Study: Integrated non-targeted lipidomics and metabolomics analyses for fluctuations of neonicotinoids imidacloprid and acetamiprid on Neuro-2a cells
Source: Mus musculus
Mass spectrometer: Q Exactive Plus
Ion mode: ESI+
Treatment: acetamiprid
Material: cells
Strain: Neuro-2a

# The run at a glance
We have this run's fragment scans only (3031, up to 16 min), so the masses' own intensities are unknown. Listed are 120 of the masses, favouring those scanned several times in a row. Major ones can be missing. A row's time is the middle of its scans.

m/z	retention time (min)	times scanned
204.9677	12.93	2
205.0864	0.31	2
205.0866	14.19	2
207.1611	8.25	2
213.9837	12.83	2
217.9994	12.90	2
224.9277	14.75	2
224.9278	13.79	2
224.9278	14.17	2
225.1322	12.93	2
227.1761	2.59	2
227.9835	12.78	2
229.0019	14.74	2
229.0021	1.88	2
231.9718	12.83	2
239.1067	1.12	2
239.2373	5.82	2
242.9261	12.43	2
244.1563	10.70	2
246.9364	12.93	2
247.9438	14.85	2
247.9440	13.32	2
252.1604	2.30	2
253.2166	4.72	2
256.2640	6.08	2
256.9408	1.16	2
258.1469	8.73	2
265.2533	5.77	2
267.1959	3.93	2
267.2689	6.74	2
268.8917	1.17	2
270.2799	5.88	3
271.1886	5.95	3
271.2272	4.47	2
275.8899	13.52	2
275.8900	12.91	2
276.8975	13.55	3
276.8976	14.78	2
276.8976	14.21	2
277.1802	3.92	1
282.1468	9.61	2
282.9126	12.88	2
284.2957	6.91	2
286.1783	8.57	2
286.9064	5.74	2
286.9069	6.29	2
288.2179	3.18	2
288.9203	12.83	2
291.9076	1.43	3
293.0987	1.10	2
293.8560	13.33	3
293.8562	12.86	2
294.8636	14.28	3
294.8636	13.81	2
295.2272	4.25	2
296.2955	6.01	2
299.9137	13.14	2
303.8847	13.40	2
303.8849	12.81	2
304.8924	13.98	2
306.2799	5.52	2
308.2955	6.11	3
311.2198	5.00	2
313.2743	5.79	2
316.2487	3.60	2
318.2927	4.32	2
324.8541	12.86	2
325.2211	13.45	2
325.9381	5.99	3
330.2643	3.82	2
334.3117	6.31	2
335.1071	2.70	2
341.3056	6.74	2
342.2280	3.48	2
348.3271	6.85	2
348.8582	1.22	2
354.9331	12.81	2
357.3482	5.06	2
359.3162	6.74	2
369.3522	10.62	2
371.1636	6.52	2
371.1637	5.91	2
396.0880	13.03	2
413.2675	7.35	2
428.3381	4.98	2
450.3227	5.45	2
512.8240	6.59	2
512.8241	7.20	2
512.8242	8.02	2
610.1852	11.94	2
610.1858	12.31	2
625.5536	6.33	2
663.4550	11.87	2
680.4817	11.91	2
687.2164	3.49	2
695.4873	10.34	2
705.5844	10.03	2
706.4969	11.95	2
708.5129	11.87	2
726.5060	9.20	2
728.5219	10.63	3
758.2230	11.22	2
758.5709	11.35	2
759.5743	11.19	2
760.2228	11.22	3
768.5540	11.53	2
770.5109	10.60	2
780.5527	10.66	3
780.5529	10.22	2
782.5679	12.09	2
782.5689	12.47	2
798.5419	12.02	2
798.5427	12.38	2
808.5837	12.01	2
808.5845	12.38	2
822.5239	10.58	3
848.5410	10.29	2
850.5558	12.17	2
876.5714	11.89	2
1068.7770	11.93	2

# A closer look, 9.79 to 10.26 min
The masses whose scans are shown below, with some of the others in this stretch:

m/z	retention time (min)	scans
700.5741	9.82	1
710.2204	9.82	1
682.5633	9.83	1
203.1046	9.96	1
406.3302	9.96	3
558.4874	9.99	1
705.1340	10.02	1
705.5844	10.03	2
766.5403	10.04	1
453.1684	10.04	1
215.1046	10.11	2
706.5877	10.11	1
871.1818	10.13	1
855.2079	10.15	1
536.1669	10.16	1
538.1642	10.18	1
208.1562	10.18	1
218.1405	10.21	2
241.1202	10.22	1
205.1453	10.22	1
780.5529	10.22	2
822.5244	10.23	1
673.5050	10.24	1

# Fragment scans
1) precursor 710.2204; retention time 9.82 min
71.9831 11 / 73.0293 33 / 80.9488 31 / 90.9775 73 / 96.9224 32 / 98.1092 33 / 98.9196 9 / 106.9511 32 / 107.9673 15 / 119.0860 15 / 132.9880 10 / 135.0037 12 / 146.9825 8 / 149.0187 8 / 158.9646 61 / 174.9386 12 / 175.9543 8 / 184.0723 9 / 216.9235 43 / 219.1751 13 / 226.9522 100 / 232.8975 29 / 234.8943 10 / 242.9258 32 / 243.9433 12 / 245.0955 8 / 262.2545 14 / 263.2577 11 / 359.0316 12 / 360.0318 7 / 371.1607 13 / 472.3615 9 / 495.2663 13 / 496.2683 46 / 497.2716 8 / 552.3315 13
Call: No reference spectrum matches. Formula: undetermined. By mass alone: 119.0860 C9H11+, 73.0293 C3H5O2+.

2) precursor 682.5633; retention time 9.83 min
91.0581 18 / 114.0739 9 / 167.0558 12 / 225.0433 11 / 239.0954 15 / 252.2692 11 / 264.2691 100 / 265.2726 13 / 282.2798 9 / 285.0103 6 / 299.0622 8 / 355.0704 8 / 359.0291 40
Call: Tentatively the lipid HexCer 34:1;O2 (C40H77NO8, [M+H-H2O]+). This ion alone may not settle the call. Estimated probability 0.56.
Peak assignments: 282.2798 = C18H36NO+; 264.2691 = C18H34N+; 252.2692 = C17H34N+; 167.0558 = C5H11O6+

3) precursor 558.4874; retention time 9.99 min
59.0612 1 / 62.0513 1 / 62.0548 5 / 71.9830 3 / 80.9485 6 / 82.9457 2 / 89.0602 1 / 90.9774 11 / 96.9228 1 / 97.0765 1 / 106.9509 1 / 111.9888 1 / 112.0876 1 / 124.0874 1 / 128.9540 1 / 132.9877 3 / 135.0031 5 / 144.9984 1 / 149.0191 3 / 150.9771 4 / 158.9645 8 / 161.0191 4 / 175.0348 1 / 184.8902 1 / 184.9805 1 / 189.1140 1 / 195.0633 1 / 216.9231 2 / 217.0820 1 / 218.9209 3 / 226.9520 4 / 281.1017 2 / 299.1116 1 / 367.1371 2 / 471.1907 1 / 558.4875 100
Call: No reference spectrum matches. Formula: undetermined. By mass alone: 124.0874 C6H10N3+, 112.0876 C5H10N3+, 97.0765 C5H9N2+, 89.0602 C4H9O2+, 59.0612 C2H7N2+.

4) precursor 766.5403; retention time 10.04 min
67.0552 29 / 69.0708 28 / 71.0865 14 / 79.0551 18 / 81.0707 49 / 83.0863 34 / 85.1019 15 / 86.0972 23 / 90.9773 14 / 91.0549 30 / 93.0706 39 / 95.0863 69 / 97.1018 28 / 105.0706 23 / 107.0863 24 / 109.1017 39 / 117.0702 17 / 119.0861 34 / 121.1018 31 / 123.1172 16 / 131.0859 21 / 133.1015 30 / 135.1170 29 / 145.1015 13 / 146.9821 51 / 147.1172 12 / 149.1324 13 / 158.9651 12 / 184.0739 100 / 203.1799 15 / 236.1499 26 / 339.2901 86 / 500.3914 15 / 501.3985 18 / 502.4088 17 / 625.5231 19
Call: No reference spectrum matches. Formula: undetermined. Losses from the precursor: C2H8NO4P to 625.5231. By mass alone: 147.1172 C11H15+, 145.1015 C11H13+, 135.1170 C10H15+, 133.1015 C10H13+, 131.0859 C10H11+, 123.1172 C9H15+, 121.1018 C9H13+, 119.0861 C9H11+, 117.0702 C9H9+, 109.1017 C8H13+, 107.0863 C8H11+, 105.0706 C8H9+, 97.1018 C7H13+, 95.0863 C7H11+, 93.0706 C7H9+, 91.0549 C7H7+, 86.0972 C5H12N+, 85.1019 C6H13+, 83.0863 C6H11+, 81.0707 C6H9+, 79.0551 C6H7+, 71.0865 C5H11+, 69.0708 C5H9+, 67.0552 C5H7+.

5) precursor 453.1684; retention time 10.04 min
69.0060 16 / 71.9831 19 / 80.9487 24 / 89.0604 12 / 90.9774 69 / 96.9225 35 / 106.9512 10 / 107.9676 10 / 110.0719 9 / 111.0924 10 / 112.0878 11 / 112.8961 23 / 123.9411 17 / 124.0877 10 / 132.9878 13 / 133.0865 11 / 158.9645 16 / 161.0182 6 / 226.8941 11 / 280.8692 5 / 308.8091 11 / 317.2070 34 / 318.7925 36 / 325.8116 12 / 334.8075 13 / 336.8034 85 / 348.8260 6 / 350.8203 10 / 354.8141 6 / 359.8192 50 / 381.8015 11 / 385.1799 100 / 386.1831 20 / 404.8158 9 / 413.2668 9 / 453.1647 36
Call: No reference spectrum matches. Formula: undetermined. By mass alone: 133.0865 C6H13O3+, 124.0877 C6H10N3+, 112.0878 C5H10N3+, 111.0924 C6H11N2+, 110.0719 C5H8N3+, 89.0604 C4H9O2+.

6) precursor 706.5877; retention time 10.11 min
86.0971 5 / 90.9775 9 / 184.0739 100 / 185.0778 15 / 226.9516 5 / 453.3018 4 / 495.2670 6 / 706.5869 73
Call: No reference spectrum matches. Candidate ion formulas, none certain: C38H81N3O6P+ 0.17. By mass alone: 86.0971 C5H12N+.

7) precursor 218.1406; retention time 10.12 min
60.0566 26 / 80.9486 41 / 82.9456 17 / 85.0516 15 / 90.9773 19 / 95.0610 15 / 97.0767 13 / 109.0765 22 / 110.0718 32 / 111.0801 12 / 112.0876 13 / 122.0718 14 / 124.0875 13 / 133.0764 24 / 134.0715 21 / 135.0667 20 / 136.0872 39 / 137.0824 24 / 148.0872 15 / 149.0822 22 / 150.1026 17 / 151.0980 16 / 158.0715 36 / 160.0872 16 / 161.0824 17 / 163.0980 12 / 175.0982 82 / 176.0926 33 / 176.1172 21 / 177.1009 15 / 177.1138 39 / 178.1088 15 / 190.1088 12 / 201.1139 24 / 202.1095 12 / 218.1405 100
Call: Best ion formula, uncertain: C11H16N5+. Estimated probability 0.56.
Peak assignments: 218.1405 = C11H16N5+ precursor; 202.1095 = C10H12N5+ (CH4 lost); 201.1139 = C11H13N4+ (NH3 lost); 190.1088 = C9H12N5+ (C2H4 lost); 178.1088 = C8H12N5+ (C3H4 lost); 175.0982 = C9H11N4+ (C2H5N lost); 163.0980 = C8H11N4+ (C3H5N lost); 161.0824 = C8H9N4+ (C3H7N lost); 160.0872 = C9H10N3+ (C2H6N2 lost); 158.0715 = C9H8N3+ (C2H8N2 lost); 151.0980 = C7H11N4+ (C4H5N lost); 150.1026 = C8H12N3+ (C3H4N2 lost); 149.0822 = C7H9N4+ (C4H7N lost); 148.0872 = C8H10N3+ (C3H6N2 lost); 137.0824 = C6H9N4+ (C5H7N lost); 136.0872 = C7H10N3+ (C4H6N2 lost); 135.0667 = C6H7N4+ (C5H9N lost); 134.0715 = C7H8N3+ (C4H8N2 lost); 133.0764 = C8H9N2+ (C3H7N3 lost); 124.0875 = C6H10N3+ (C5H6N2 lost); 122.0718 = C6H8N3+ (C5H8N2 lost); 112.0876 = C5H10N3+ (C6H6N2 lost); 110.0718 = C5H8N3+ (C6H8N2 lost); 109.0765 = C6H9N2+ (C5H7N3 lost); 97.0767 = C5H9N2+ (C6H7N3 lost); 95.0610 = C5H7N2+ (C6H9N3 lost)

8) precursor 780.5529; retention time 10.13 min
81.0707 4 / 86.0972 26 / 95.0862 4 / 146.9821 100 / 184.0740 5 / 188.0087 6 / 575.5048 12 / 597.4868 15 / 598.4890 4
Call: Ion C42H80NNaO8P+, likely [M+Na]+ of C42H80NO8P; structure open. Estimated probability 0.84. Class: Glycerophospholipids.
Peak assignments: 188.0087 = C4H8NNaO4P+; 146.9821 = C2H5NaO4P+; 95.0862 = C7H11+; 86.0972 = C5H12N+; 81.0707 = C6H9+

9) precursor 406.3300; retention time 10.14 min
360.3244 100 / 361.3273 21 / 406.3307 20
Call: Best ion formula, uncertain: C23H45NNaO3+. This scan alone may not settle the call. Estimated probability 0.90.
Peak assignments: 406.3307 = C23H45NNaO3+ precursor; 360.3244 = C22H43NNaO+ (CH2O2 lost)
Chance of each structure for C23H45NO3 [M+Na]+: Serinolamide A, CCCCCCCCCCCCCC=CCCC(=O)N(C)C(CO)COC, p=21%; 11-(dodecanoylamino)undecanoic acid, CCCCCCCCCCCC(=O)NCCCCCCCCCCC(=O)O, p=3%; something else, p=76%

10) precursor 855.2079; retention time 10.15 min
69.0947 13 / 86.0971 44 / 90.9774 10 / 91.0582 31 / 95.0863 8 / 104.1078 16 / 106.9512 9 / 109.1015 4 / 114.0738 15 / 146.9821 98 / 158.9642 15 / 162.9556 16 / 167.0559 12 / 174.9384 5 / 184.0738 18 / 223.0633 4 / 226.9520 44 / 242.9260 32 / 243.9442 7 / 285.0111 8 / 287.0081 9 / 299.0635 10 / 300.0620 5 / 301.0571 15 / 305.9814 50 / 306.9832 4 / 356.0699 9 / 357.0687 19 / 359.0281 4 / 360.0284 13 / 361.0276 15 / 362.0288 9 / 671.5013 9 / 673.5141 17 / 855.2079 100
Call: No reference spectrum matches. Formula: undetermined. By mass alone: 104.1078 C5H14NO+, 95.0863 C7H11+, 86.0971 C5H12N+.

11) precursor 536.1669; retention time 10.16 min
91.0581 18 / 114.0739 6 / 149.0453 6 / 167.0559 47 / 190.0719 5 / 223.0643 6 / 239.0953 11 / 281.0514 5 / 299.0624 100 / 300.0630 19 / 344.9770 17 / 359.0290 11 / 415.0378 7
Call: Reads as siloxane background ion. Estimated probability 0.95.

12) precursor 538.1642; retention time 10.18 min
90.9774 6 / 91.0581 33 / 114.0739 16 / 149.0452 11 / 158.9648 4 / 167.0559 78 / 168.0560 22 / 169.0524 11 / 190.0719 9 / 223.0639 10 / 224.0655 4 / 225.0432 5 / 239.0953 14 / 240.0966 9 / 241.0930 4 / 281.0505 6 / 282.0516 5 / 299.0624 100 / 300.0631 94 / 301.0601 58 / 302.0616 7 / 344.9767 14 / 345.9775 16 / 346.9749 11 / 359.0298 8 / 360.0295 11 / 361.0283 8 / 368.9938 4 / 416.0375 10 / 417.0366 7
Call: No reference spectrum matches. Formula: undetermined. By mass alone: 168.0560 C10H6N3+, 149.0452 C5H9O5+.

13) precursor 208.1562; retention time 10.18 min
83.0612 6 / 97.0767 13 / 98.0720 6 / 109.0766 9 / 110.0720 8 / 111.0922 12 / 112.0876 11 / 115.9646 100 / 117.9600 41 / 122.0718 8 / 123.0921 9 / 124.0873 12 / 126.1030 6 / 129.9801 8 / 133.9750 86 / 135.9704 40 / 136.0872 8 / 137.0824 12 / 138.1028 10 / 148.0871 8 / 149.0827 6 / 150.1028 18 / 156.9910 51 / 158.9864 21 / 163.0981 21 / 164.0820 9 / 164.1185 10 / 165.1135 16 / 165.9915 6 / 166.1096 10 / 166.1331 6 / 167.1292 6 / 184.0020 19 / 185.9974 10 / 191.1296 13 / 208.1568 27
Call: Best ion formula, uncertain: C10H18N5+. This spectrum alone may not be enough to confirm it. Some main peaks are unassigned, so the spectrum may be mixed.

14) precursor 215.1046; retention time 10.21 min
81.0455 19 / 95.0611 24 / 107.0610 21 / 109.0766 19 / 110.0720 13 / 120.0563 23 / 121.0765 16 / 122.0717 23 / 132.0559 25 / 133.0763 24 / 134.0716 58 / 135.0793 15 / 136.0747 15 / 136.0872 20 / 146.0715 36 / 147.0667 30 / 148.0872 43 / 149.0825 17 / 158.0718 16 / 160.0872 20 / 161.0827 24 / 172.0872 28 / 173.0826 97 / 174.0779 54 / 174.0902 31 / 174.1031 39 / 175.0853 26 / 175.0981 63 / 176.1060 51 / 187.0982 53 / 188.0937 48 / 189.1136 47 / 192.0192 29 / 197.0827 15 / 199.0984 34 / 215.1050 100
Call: Best ion formula, uncertain: C10H11N6+. This spectrum alone may not be enough to confirm it. Estimated probability 0.84.
Peak assignments: 215.1050 = C10H11N6+ precursor; 188.0937 = C9H10N5+ (HCN lost); 175.0981 = C9H11N4+ (CN2 lost); 175.0853 = C8H9N5+•; 174.0902 = C9H10N4+•; 174.0779 = C8H8N5+ (C2H3N lost); 173.0826 = C9H9N4+ (CH2N2 lost); 161.0827 = C8H9N4+ (C2H2N2 lost); 160.0872 = C9H10N3+ (CHN3 lost); 158.0718 = C9H8N3+ (CH3N3 lost); 149.0825 = C7H9N4+ (C3H2N2 lost); 148.0872 = C8H10N3+ (C2HN3 lost); 147.0667 = C7H7N4+ (C3H4N2 lost); 146.0715 = C8H8N3+ (C2H3N3 lost); 135.0793 = C7H9N3+•; 134.0716 = C7H8N3+ (C3H3N3 lost); 133.0763 = C8H9N2+ (C2H2N4 lost); 132.0559 = C7H6N3+ (C3H5N3 lost); 122.0717 = C6H8N3+ (C4H3N3 lost); 121.0765 = C7H9N2+ (C3H2N4 lost); 120.0563 = C6H6N3+ (C4H5N3 lost); 110.0720 = C5H8N3+ (C5H3N3 lost); 109.0766 = C6H9N2+ (C4H2N4 lost); 107.0610 = C6H7N2+ (C4H4N4 lost); 95.0611 = C5H7N2+ (C5H4N4 lost); 81.0455 = C4H5N2+ (C6H6N4 lost)

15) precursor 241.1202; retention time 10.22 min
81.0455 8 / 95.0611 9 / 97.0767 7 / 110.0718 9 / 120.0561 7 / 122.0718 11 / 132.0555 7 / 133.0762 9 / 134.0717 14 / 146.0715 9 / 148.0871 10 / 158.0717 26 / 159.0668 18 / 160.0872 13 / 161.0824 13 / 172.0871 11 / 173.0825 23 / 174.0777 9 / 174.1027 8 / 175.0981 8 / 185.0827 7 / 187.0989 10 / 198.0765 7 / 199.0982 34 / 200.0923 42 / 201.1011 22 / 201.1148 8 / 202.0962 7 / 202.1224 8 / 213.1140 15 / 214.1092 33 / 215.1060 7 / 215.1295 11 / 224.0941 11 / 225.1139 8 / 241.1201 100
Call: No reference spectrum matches. Formula: undetermined. Losses from the precursor: NH3 to 224.0941, HCN to 214.1092. By mass alone: 172.0871 C10H10N3+, 160.0872 C9H10N3+, 158.0717 C9H8N3+, 148.0871 C8H10N3+, 146.0715 C8H8N3+, 134.0717 C7H8N3+, 133.0762 C8H9N2+, 122.0718 C6H8N3+, 120.0561 C6H6N3+, 110.0718 C5H8N3+, 97.0767 C5H9N2+, 95.0611 C5H7N2+, 81.0455 C4H5N2+.

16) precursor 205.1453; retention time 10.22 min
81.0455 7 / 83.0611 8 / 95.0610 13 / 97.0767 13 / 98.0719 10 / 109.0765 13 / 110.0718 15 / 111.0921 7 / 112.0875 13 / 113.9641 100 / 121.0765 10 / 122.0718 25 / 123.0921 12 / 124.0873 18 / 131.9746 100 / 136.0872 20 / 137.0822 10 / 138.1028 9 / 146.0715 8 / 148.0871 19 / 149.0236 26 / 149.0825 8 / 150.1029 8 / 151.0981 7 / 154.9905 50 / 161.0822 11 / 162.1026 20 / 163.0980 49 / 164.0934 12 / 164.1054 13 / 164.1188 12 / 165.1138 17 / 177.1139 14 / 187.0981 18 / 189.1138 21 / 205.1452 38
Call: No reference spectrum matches. Formula: undetermined. Losses from the precursor: C2H4 to 177.1139, C3H6 to 163.0980, C5H8 to 137.0822. By mass alone: 164.1188 C9H14N3+, 150.1029 C8H12N3+, 148.0871 C8H10N3+, 146.0715 C8H8N3+, 138.1028 C7H12N3+, 136.0872 C7H10N3+, 124.0873 C6H10N3+, 123.0921 C7H11N2+, 122.0718 C6H8N3+, 121.0765 C7H9N2+, 112.0875 C5H10N3+, 111.0921 C6H11N2+, 110.0718 C5H8N3+, 109.0765 C6H9N2+, 98.0719 C4H8N3+, 97.0767 C5H9N2+, 95.0610 C5H7N2+, 83.0611 C4H7N2+, 81.0455 C4H5N2+.

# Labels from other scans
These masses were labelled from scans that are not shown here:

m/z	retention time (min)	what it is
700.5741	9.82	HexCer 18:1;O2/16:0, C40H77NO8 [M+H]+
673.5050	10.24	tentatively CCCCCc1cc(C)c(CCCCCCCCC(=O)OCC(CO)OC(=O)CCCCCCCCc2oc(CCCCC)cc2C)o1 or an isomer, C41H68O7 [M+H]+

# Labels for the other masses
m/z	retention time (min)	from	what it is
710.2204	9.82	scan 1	unassigned
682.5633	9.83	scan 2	tentatively HexCer 34:1;O2, C40H77NO8 [M+H-H2O]+
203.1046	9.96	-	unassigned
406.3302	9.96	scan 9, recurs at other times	tentatively C23H45NNaO3+ (perhaps background, or a peak's tail)
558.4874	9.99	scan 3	unassigned
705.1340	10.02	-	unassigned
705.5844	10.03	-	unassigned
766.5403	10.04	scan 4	unassigned
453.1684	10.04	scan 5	unassigned
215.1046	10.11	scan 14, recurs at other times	tentatively C10H11N6+ (perhaps background, or a peak's tail)
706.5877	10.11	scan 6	unassigned
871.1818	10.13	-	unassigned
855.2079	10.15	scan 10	unassigned
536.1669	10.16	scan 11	probably a siloxane background ion
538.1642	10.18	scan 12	unassigned
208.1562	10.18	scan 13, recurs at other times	tentatively C10H18N5+ (the spectrum may be mixed) (perhaps background, or a peak's tail)
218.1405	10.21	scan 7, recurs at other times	tentatively C11H16N5+ (perhaps background, or a peak's tail)
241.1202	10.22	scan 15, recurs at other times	unassigned (perhaps background, or a peak's tail)
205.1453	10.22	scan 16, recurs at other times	unassigned (perhaps background, or a peak's tail)
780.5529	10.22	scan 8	probably C42H80NO8P [M+Na]+
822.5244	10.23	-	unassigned